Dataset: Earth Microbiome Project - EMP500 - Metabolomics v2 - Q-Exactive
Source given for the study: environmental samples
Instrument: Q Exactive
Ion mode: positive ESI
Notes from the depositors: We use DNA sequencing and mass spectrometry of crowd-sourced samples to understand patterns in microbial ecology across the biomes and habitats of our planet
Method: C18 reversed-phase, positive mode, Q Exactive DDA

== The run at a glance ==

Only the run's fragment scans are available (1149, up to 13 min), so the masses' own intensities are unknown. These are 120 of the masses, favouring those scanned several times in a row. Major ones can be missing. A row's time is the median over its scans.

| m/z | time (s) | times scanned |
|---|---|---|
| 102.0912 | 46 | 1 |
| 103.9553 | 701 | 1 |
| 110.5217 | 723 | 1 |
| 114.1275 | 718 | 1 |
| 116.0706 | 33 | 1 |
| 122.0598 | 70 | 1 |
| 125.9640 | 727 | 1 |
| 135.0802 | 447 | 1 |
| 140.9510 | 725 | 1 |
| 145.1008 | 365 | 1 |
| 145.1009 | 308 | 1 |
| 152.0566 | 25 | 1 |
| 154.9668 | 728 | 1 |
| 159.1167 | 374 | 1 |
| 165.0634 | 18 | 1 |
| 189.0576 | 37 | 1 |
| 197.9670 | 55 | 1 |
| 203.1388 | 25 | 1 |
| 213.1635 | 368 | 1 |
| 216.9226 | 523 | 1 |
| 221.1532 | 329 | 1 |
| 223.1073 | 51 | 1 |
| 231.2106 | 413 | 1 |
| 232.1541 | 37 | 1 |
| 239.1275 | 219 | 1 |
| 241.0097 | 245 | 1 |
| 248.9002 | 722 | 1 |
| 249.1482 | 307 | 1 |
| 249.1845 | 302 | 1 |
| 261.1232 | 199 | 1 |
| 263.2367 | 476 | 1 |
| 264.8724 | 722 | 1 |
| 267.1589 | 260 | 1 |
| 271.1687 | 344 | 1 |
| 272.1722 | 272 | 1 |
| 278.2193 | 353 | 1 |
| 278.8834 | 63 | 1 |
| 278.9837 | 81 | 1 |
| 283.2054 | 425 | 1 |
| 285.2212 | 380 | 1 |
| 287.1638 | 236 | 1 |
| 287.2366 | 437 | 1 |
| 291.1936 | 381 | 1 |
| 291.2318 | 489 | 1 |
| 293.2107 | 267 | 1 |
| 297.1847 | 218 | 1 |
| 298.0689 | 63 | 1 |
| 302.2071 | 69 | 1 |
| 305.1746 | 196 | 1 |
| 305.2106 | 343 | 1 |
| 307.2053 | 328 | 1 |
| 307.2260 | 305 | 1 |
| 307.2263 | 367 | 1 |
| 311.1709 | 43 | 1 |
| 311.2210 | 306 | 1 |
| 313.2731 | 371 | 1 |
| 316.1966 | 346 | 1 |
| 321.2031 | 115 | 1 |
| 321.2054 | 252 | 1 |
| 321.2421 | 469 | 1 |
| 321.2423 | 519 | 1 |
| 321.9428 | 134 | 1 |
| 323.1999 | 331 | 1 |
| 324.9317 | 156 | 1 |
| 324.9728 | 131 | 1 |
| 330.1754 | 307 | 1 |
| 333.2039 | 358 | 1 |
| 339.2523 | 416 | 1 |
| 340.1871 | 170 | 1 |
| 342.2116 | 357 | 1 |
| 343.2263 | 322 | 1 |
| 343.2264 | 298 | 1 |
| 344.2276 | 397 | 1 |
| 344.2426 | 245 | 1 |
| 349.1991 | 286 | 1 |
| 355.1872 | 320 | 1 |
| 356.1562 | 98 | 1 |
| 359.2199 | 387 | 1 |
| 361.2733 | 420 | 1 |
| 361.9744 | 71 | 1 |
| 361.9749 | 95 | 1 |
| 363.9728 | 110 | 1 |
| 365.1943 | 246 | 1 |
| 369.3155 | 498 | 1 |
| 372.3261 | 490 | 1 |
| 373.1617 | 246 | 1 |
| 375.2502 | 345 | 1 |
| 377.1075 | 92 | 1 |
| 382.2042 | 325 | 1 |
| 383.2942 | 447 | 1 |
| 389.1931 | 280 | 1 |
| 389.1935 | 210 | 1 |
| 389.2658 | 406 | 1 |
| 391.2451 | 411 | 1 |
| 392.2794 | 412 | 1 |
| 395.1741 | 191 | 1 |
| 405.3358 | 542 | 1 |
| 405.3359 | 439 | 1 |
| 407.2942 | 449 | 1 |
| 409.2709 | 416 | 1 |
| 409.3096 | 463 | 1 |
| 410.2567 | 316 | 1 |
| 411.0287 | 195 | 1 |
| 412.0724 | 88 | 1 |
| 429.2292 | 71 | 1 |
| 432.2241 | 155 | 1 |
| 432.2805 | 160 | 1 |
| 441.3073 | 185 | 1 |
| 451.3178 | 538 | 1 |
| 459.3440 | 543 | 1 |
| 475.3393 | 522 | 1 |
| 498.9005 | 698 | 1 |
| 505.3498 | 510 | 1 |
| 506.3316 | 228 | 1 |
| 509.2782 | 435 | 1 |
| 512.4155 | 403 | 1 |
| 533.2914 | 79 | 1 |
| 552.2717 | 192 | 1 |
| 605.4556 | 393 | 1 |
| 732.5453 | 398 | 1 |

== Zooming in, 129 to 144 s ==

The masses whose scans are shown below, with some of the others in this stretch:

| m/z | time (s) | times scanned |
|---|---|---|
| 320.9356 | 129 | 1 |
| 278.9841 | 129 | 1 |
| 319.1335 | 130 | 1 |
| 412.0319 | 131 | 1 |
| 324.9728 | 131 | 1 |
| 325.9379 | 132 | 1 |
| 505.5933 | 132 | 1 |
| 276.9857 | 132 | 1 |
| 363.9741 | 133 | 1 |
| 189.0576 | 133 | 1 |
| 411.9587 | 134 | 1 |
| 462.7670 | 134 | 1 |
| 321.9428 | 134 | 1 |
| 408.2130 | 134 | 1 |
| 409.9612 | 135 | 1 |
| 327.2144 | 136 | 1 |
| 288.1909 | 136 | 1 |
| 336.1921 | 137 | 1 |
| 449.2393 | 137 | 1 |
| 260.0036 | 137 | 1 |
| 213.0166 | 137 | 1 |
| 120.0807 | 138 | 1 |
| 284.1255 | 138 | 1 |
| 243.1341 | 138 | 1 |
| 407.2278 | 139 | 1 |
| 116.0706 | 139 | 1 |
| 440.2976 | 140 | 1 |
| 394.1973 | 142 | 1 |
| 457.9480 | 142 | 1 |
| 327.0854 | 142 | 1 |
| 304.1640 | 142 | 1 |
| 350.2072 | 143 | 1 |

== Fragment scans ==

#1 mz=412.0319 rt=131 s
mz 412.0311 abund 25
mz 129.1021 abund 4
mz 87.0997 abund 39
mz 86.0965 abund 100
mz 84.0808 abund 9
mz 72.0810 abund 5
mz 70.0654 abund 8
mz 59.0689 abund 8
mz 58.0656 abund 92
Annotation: Small ions: 86.0965 C5H12N+, 84.0808 C5H10N+, 70.0654 C4H8N+, 58.0656 C3H8N+. Possible markers: 86.0965 (leucine or isoleucine immonium). Formula: undetermined. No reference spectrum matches.

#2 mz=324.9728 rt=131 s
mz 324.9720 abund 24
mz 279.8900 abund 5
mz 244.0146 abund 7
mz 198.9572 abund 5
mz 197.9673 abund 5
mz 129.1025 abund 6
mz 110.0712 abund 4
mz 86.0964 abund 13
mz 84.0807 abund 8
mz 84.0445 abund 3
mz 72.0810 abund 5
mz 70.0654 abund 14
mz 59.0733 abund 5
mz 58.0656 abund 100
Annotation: Small ions: 86.0964 C5H12N+, 84.0807 C5H10N+, 72.0810 C4H10N+, 70.0654 C4H8N+, 58.0656 C3H8N+. Ranked ion formulas (unconfirmed): C13H11BrClN2O+, score 0.18. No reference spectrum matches.

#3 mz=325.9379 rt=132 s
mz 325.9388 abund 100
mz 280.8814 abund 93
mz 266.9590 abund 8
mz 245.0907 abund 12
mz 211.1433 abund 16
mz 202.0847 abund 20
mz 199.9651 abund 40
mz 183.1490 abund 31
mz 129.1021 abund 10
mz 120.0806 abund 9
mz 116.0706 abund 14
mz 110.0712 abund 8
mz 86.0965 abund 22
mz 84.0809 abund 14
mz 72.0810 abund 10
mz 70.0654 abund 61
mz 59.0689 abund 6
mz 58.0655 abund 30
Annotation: Small ions: 120.0806 C8H10N+, 116.0706 C5H10NO2+, 110.0712 C5H8N3+, 86.0965 C5H12N+, 84.0809 C5H10N+, 72.0810 C4H10N+, 70.0654 C4H8N+, 58.0655 C3H8N+. Possible markers: 86.0965 (leucine or isoleucine immonium), 70.0654 (proline immonium). Formula: undetermined. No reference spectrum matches.

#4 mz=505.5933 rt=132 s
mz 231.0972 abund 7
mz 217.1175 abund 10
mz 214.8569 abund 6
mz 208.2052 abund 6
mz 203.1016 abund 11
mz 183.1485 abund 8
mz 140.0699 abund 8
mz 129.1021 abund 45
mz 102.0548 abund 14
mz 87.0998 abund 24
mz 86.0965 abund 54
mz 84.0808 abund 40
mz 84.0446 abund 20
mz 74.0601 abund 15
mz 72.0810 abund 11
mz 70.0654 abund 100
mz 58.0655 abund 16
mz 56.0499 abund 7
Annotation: Small ions: 140.0699 C7H10NO2+, 129.1021 C6H13N2O+, 102.0548 C4H8NO2+, 86.0965 C5H12N+, 84.0808 C5H10N+, 84.0446 C4H6NO+, 74.0601 C3H8NO+, 72.0810 C4H10N+, 70.0654 C4H8N+, 58.0655 C3H8N+, 56.0499 C3H6N+. Possible markers: 86.0965 (leucine or isoleucine immonium), 84.0808 (lysine or pipecolate immonium), 84.0446 (glutamate or glutamine fragment). Formula: undetermined. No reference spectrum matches.

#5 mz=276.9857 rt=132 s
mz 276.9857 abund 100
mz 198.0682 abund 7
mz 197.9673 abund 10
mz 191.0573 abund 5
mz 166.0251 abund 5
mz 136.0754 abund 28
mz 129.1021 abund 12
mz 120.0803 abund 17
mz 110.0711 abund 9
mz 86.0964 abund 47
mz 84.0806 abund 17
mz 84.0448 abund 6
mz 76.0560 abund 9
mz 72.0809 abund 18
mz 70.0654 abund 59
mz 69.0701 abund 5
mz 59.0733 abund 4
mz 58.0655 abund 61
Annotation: Small ions: 72.0809 C4H10N+, 70.0654 C4H8N+, 69.0701 C5H9+, 58.0655 C3H8N+. Possible markers: 70.0654 (proline immonium). Formula: undetermined. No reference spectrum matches.

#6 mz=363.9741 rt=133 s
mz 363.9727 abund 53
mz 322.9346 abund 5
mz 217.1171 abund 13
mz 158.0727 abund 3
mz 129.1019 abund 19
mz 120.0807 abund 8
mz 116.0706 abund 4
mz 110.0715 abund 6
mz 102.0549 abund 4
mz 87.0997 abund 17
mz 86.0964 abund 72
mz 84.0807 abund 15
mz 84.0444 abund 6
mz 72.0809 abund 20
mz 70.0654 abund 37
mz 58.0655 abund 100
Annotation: Small ions: 129.1019 C6H13N2O+, 120.0807 C8H10N+, 110.0715 C5H8N3+, 86.0964 C5H12N+, 84.0807 C5H10N+, 84.0444 C4H6NO+, 72.0809 C4H10N+, 70.0654 C4H8N+, 58.0655 C3H8N+. Possible markers: 86.0964 (leucine or isoleucine immonium), 84.0807 (lysine or pipecolate immonium), 70.0654 (proline immonium). Ranked ion formulas (unconfirmed): C16H12BrClNO2+, score 0.14. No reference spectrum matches.

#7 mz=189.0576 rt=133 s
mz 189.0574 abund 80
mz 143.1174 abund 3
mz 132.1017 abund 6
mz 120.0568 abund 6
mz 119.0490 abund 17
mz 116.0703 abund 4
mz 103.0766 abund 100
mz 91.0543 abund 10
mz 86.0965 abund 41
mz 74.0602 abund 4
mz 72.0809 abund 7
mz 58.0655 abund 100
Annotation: Formula: undetermined. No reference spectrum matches.

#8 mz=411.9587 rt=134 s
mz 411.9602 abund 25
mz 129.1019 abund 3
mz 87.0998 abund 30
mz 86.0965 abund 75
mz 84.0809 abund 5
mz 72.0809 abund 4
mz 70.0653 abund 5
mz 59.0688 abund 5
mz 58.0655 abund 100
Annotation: Small ions: 86.0965 C5H12N+, 58.0655 C3H8N+. Possible markers: 86.0965 (leucine or isoleucine immonium). Formula: undetermined. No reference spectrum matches.

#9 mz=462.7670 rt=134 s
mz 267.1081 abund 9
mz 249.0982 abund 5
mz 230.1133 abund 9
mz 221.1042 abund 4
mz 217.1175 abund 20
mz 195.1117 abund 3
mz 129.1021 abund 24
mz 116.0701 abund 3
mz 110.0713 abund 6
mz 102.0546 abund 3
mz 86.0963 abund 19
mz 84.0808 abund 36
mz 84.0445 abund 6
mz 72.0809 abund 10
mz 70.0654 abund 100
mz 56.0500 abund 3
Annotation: Small ions: 129.1021 C6H13N2O+, 110.0713 C5H8N3+, 86.0963 C5H12N+, 84.0808 C5H10N+, 84.0445 C4H6NO+, 72.0809 C4H10N+, 70.0654 C4H8N+. Possible markers: 86.0963 (leucine or isoleucine immonium), 84.0808 (lysine or pipecolate immonium), 70.0654 (proline immonium). Formula: undetermined. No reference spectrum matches.

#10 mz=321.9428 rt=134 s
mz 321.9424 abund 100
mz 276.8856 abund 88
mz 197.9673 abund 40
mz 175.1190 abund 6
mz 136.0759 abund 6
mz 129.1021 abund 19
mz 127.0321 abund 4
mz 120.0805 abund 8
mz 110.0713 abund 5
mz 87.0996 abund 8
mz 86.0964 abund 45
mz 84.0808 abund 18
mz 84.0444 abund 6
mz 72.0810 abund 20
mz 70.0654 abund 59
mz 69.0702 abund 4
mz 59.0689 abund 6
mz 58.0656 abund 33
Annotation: C10H14Br2NO+; most likely C10H13Br2NO as [M+H]+. No structure assigned. Estimated probability 0.94.
Assigned peaks: 58.0656 C3H8N+ | 69.0702 C5H9+ | 70.0654 C4H8N+ | 72.0810 C4H10N+ | 84.0444 C4H6NO+ | 84.0808 C5H10N+ | 86.0964 C5H12N+ | 120.0805 C8H10N+ | 136.0759 C8H10NO+ | 197.9673 C8H7BrO+• | 276.8856 C8H7Br2O+ (C2H7N lost) | 321.9424 precursor
Structure candidates for C10H13Br2NO [M+H]+, most likely first: 2,6-dibromo-4-[2-(dimethylamino)ethyl]phenol, CN(C)CCc1cc(Br)c(O)c(Br)c1 31% | other 69%

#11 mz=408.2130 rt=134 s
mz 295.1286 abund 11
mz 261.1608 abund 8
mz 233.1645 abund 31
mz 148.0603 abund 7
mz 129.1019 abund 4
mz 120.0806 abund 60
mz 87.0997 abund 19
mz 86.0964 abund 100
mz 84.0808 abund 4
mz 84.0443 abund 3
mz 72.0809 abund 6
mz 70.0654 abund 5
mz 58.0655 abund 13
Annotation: C20H30N3O6+; most likely C20H29N3O6 as [M+H]+. No structure assigned. Estimated probability 0.98. Class: Polypeptides.
Assigned peaks: 58.0655 C3H8N+ | 70.0654 C4H8N+ | 72.0809 C4H10N+ | 86.0964 C5H12N+ | 120.0806 C8H10N+ | 129.1019 C6H13N2O+ | 148.0603 C5H10NO4+ | 233.1645 C14H21N2O+ | 295.1286 C14H19N2O5+
Structure candidates for C20H29N3O6 [M+H]+, most likely first: Leu-Phe-Glu, CC(C)CC(N)C(=O)NC(Cc1ccccc1)C(=O)NC(CCC(=O)O)C(=O)O 28% | Ile-Phe-Glu, CCC(C)C(N)C(=O)NC(Cc1ccccc1)C(=O)NC(CCC(=O)O)C(=O)O 17% | other 55%

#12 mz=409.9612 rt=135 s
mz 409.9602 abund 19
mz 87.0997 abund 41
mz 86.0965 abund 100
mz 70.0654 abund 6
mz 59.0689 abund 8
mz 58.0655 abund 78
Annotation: Small ions: 86.0965 C5H12N+, 70.0654 C4H8N+, 58.0655 C3H8N+. Possible markers: 86.0965 (leucine or isoleucine immonium). Formula: undetermined. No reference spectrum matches.

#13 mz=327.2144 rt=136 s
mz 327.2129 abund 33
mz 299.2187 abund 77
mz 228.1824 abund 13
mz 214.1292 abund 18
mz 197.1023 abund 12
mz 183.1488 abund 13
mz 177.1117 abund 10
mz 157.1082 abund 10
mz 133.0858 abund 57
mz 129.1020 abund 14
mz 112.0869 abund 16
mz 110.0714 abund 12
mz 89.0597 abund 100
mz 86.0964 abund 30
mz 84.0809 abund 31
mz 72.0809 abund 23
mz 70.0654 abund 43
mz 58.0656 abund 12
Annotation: Mass differences fit CO to 299.2187. Small ions: 157.1082 C6H13N4O+, 133.0858 C6H13O3+, 129.1020 C6H13N2O+, 112.0869 C5H10N3+, 110.0714 C5H8N3+, 89.0597 C4H9O2+, 86.0964 C5H12N+, 84.0809 C5H10N+, 72.0809 C4H10N+, 70.0654 C4H8N+, 58.0656 C3H8N+. Possible markers: 133.0858 (polyethylene glycol unit), 89.0597 (polyethylene glycol unit), 86.0964 (leucine or isoleucine immonium). Formula: undetermined. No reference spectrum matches.

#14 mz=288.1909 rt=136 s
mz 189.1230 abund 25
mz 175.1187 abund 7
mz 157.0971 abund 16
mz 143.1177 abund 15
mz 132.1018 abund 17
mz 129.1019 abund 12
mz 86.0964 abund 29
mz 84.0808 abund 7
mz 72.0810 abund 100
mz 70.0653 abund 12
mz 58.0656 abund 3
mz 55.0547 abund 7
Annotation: C13H26N3O4+; most likely C13H25N3O4 as [M+H]+. No structure assigned. Estimated probability 0.99.
Assigned peaks: 55.0547 C4H7+ | 70.0653 C4H8N+ | 72.0810 C4H10N+ | 84.0808 C5H10N+ | 86.0964 C5H12N+ | 129.1019 C6H13N2O+ | 132.1018 C6H14NO2+ | 143.1177 C7H15N2O+ | 157.0971 C7H13N2O2+ | 189.1230 C8H17N2O3+ (C5H9NO lost)
Structure candidates for C13H25N3O4 [M+H]+, most likely first: Val-Gly-Ile, CCC(C)C(NC(=O)CNC(=O)C(N)C(C)C)C(=O)O 36% | Val-Gly-Leu, CC(C)CC(NC(=O)CNC(=O)C(N)C(C)C)C(=O)O 9% | other 55%

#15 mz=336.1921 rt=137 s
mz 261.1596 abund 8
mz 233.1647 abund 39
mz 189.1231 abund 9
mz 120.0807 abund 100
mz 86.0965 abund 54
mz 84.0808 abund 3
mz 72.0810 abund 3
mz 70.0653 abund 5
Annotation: [M+H]+ of C17H25N3O4; a weak lead is Phe-Leu-Gly, CC(C)CC(NC(=O)C(N)Cc1ccccc1)C(=O)NCC(=O)O or something close to it. Estimated probability 0.52.
Assigned peaks: 70.0653 C4H8N+ | 86.0965 C5H12N+ | 120.0807 C8H10N+ | 189.1231 C8H17N2O3+ | 233.1647 C14H21N2O+ | 261.1596 C15H21N2O2+ (C2H5NO2 lost)

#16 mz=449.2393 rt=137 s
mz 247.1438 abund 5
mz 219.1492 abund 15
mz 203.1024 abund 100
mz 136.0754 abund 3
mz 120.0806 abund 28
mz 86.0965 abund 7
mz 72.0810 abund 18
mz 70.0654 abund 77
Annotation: C22H33N4O6+; most likely C22H32N4O6 as [M+H]+. No structure assigned. Estimated probability 0.99.
Assigned peaks: 70.0654 C4H8N+ | 72.0810 C4H10N+ | 86.0965 C5H12N+ | 120.0806 C8H10N+ | 203.1024 C8H15N2O4+ | 219.1492 C13H19N2O+ | 247.1438 C14H19N2O2+
Structure candidates for C22H32N4O6 [M+H]+, most likely first: CC(C)C(N)C(=O)NC(Cc1ccccc1)C(=O)N1CCCC1C(=O)NC(CO)C(=O)O (in silico) 21% | other 79%

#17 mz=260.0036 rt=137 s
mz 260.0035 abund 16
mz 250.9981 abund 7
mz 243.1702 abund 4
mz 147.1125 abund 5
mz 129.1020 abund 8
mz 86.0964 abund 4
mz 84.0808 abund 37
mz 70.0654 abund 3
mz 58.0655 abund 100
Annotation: Small ions: 58.0655 C3H8N+. Ranked ion formulas (unconfirmed): C9H10NO4S2+, score 0.12. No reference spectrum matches.

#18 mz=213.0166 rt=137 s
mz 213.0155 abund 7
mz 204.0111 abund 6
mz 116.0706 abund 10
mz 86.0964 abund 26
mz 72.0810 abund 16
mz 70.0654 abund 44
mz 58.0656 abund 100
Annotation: Small ions: 58.0656 C3H8N+. Formula: undetermined. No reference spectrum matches.

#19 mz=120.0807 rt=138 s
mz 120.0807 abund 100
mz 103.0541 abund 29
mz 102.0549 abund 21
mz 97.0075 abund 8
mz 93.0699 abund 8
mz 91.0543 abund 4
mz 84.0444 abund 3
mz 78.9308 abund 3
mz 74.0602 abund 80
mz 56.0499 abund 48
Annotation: Composition C8H10N+; not identified further.

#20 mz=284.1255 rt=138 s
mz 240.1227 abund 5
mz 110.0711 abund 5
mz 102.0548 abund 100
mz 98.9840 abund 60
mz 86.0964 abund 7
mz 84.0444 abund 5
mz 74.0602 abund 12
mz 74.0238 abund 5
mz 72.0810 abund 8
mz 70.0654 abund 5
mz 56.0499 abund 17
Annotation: C10H23NO6P+; most likely C10H22NO6P as [M+H]+. No structure assigned. Estimated probability 0.76.
Assigned peaks: 56.0499 C3H6N+ | 70.0654 C4H8N+ | 72.0810 C4H10N+ | 74.0238 C2H4NO2+ | 74.0602 C3H8NO+ | 84.0444 C4H6NO+ | 86.0964 C5H12N+ | 98.9840 H4O4P+ | 102.0548 C4H8NO2+
Structure candidates for C10H22NO6P [M+H]+, most likely first: CCCCCCOP(=O)(O)OCCC(N)C(=O)O (in silico) 15% | other 85%

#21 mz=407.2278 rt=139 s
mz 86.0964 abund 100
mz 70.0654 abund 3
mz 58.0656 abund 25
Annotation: C20H31N4O5+; most likely C20H30N4O5 as [M+H]+. No structure assigned. This scan alone may not settle the call. Estimated probability 0.71.
Assigned peaks: 58.0656 C3H8N+ | 86.0964 C5H12N+
Structure candidates for C20H30N4O5 [M+H]+, most likely first: Leu-Phe-Gln, CC(C)CC(N)C(=O)NC(Cc1ccccc1)C(=O)NC(CCC(N)=O)C(=O)O 13% | Ile-Phe-Gln, CCC(C)C(N)C(=O)NC(Cc1ccccc1)C(=O)NC(CCC(N)=O)C(=O)O 11% | other 76%

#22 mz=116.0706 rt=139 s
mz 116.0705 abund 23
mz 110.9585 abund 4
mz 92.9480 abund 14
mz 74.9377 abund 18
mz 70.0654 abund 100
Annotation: Composition C5H10NO2+; not identified further. May be an in-source fragment. Estimated probability 0.99.
Assigned peaks: 70.0654 C4H8N+ (CH2O2 lost) | 116.0705 precursor

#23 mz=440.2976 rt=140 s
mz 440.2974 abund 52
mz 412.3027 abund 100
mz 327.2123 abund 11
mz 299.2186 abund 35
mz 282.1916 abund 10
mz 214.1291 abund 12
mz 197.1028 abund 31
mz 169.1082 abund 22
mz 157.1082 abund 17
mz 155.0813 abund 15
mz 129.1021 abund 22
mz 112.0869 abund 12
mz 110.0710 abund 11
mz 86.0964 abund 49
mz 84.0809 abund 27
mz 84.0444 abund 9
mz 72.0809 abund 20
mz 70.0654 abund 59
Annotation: Mass differences fit CO to 412.3027. Small ions: 169.1082 C7H13N4O+, 157.1082 C6H13N4O+, 155.0813 C7H11N2O2+, 129.1021 C6H13N2O+, 112.0869 C5H10N3+, 110.0710 C5H8N3+, 86.0964 C5H12N+, 84.0809 C5H10N+, 84.0444 C4H6NO+, 72.0809 C4H10N+, 70.0654 C4H8N+. Possible markers: 86.0964 (leucine or isoleucine immonium), 84.0809 (lysine or pipecolate immonium), 70.0654 (proline immonium). Formula: undetermined. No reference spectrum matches.

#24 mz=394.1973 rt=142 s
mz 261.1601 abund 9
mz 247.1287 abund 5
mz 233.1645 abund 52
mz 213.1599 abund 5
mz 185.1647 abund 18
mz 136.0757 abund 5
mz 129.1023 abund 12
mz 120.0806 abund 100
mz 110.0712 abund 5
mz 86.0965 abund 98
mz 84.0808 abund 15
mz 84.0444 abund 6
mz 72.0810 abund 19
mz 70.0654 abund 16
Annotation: C19H28N3O6+; most likely C19H27N3O6 as [M+H]+. No structure assigned. Estimated probability 0.97.
Assigned peaks: 70.0654 C4H8N+ | 72.0810 C4H10N+ | 84.0444 C4H6NO+ | 84.0808 C5H10N+ | 86.0965 C5H12N+ | 110.0712 C5H8N3+ | 120.0806 C8H10N+ | 129.1023 C6H13N2O+ | 136.0757 C8H10NO+ | 185.1647 C10H21N2O+ | 213.1599 C11H21N2O2+ | 233.1645 C14H21N2O+ | 247.1287 C10H19N2O5+ | 261.1601 C15H21N2O2+
Structure candidates for C19H27N3O6 [M+H]+, most likely first: Ile-Phe-Asp, CCC(C)C(N)C(=O)NC(Cc1ccccc1)C(=O)NC(CC(=O)O)C(=O)O 51% | Leu-Phe-Asp, CC(C)CC(N)C(=O)NC(Cc1ccccc1)C(=O)NC(CC(=O)O)C(=O)O 9% | other 40%

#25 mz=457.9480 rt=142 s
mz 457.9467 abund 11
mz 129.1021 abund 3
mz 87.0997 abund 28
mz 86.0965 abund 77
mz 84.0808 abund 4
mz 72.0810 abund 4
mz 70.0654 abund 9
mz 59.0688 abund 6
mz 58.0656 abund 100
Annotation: Small ions: 86.0965 C5H12N+, 70.0654 C4H8N+, 58.0656 C3H8N+. Possible markers: 86.0965 (leucine or isoleucine immonium). Formula: undetermined. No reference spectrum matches.

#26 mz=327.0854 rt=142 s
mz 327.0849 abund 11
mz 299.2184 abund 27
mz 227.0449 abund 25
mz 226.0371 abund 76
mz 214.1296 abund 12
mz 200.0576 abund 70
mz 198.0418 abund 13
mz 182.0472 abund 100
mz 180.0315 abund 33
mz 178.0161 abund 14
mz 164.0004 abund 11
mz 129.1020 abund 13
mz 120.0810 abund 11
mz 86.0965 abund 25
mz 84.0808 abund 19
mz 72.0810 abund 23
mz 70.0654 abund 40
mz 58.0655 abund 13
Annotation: Mass differences fit C5H7NO3 to 198.0418. Small ions: 129.1020 C6H13N2O+, 120.0810 C8H10N+, 86.0965 C5H12N+, 84.0808 C5H10N+, 72.0810 C4H10N+, 70.0654 C4H8N+, 58.0655 C3H8N+. Possible markers: 86.0965 (leucine or isoleucine immonium), 84.0808 (lysine or pipecolate immonium), 70.0654 (proline immonium). Formula: undetermined. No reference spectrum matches.

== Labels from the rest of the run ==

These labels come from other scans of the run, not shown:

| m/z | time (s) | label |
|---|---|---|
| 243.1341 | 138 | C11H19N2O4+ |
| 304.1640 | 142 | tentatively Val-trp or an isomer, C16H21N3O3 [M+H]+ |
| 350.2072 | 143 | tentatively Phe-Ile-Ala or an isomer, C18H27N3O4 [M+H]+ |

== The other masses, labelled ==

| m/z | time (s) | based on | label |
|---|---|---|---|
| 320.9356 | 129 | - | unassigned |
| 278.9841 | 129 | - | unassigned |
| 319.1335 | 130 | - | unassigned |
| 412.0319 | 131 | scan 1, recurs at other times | unassigned (perhaps background, or a peak's tail) |
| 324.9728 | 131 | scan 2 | unassigned |
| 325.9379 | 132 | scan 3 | unassigned |
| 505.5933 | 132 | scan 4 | unassigned |
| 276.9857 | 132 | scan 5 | unassigned |
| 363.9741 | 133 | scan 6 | unassigned |
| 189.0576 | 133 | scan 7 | unassigned |
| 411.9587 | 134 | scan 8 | unassigned |
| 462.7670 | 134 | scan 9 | unassigned |
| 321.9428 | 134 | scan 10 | probably C10H13Br2NO [M+H]+ |
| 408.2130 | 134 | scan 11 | probably C20H29N3O6 [M+H]+ |
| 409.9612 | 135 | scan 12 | unassigned |
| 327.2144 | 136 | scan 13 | unassigned |
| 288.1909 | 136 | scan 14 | probably C13H25N3O4 [M+H]+ |
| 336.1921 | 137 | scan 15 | tentatively Phe-Leu-Gly or an isomer, C17H25N3O4 [M+H]+ |
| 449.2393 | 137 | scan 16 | probably C22H32N4O6 [M+H]+ |
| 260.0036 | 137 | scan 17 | unassigned |
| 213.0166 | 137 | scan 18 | unassigned |
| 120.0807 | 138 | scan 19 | probably C8H10N+ |
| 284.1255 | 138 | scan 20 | probably C10H22NO6P [M+H]+ |
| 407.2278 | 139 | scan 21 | probably C20H30N4O5 [M+H]+ |
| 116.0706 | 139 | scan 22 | C5H10NO2+ |
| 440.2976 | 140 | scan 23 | unassigned |
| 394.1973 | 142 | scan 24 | probably C19H27N3O6 [M+H]+ |
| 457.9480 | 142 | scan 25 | unassigned |
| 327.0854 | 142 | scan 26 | unassigned |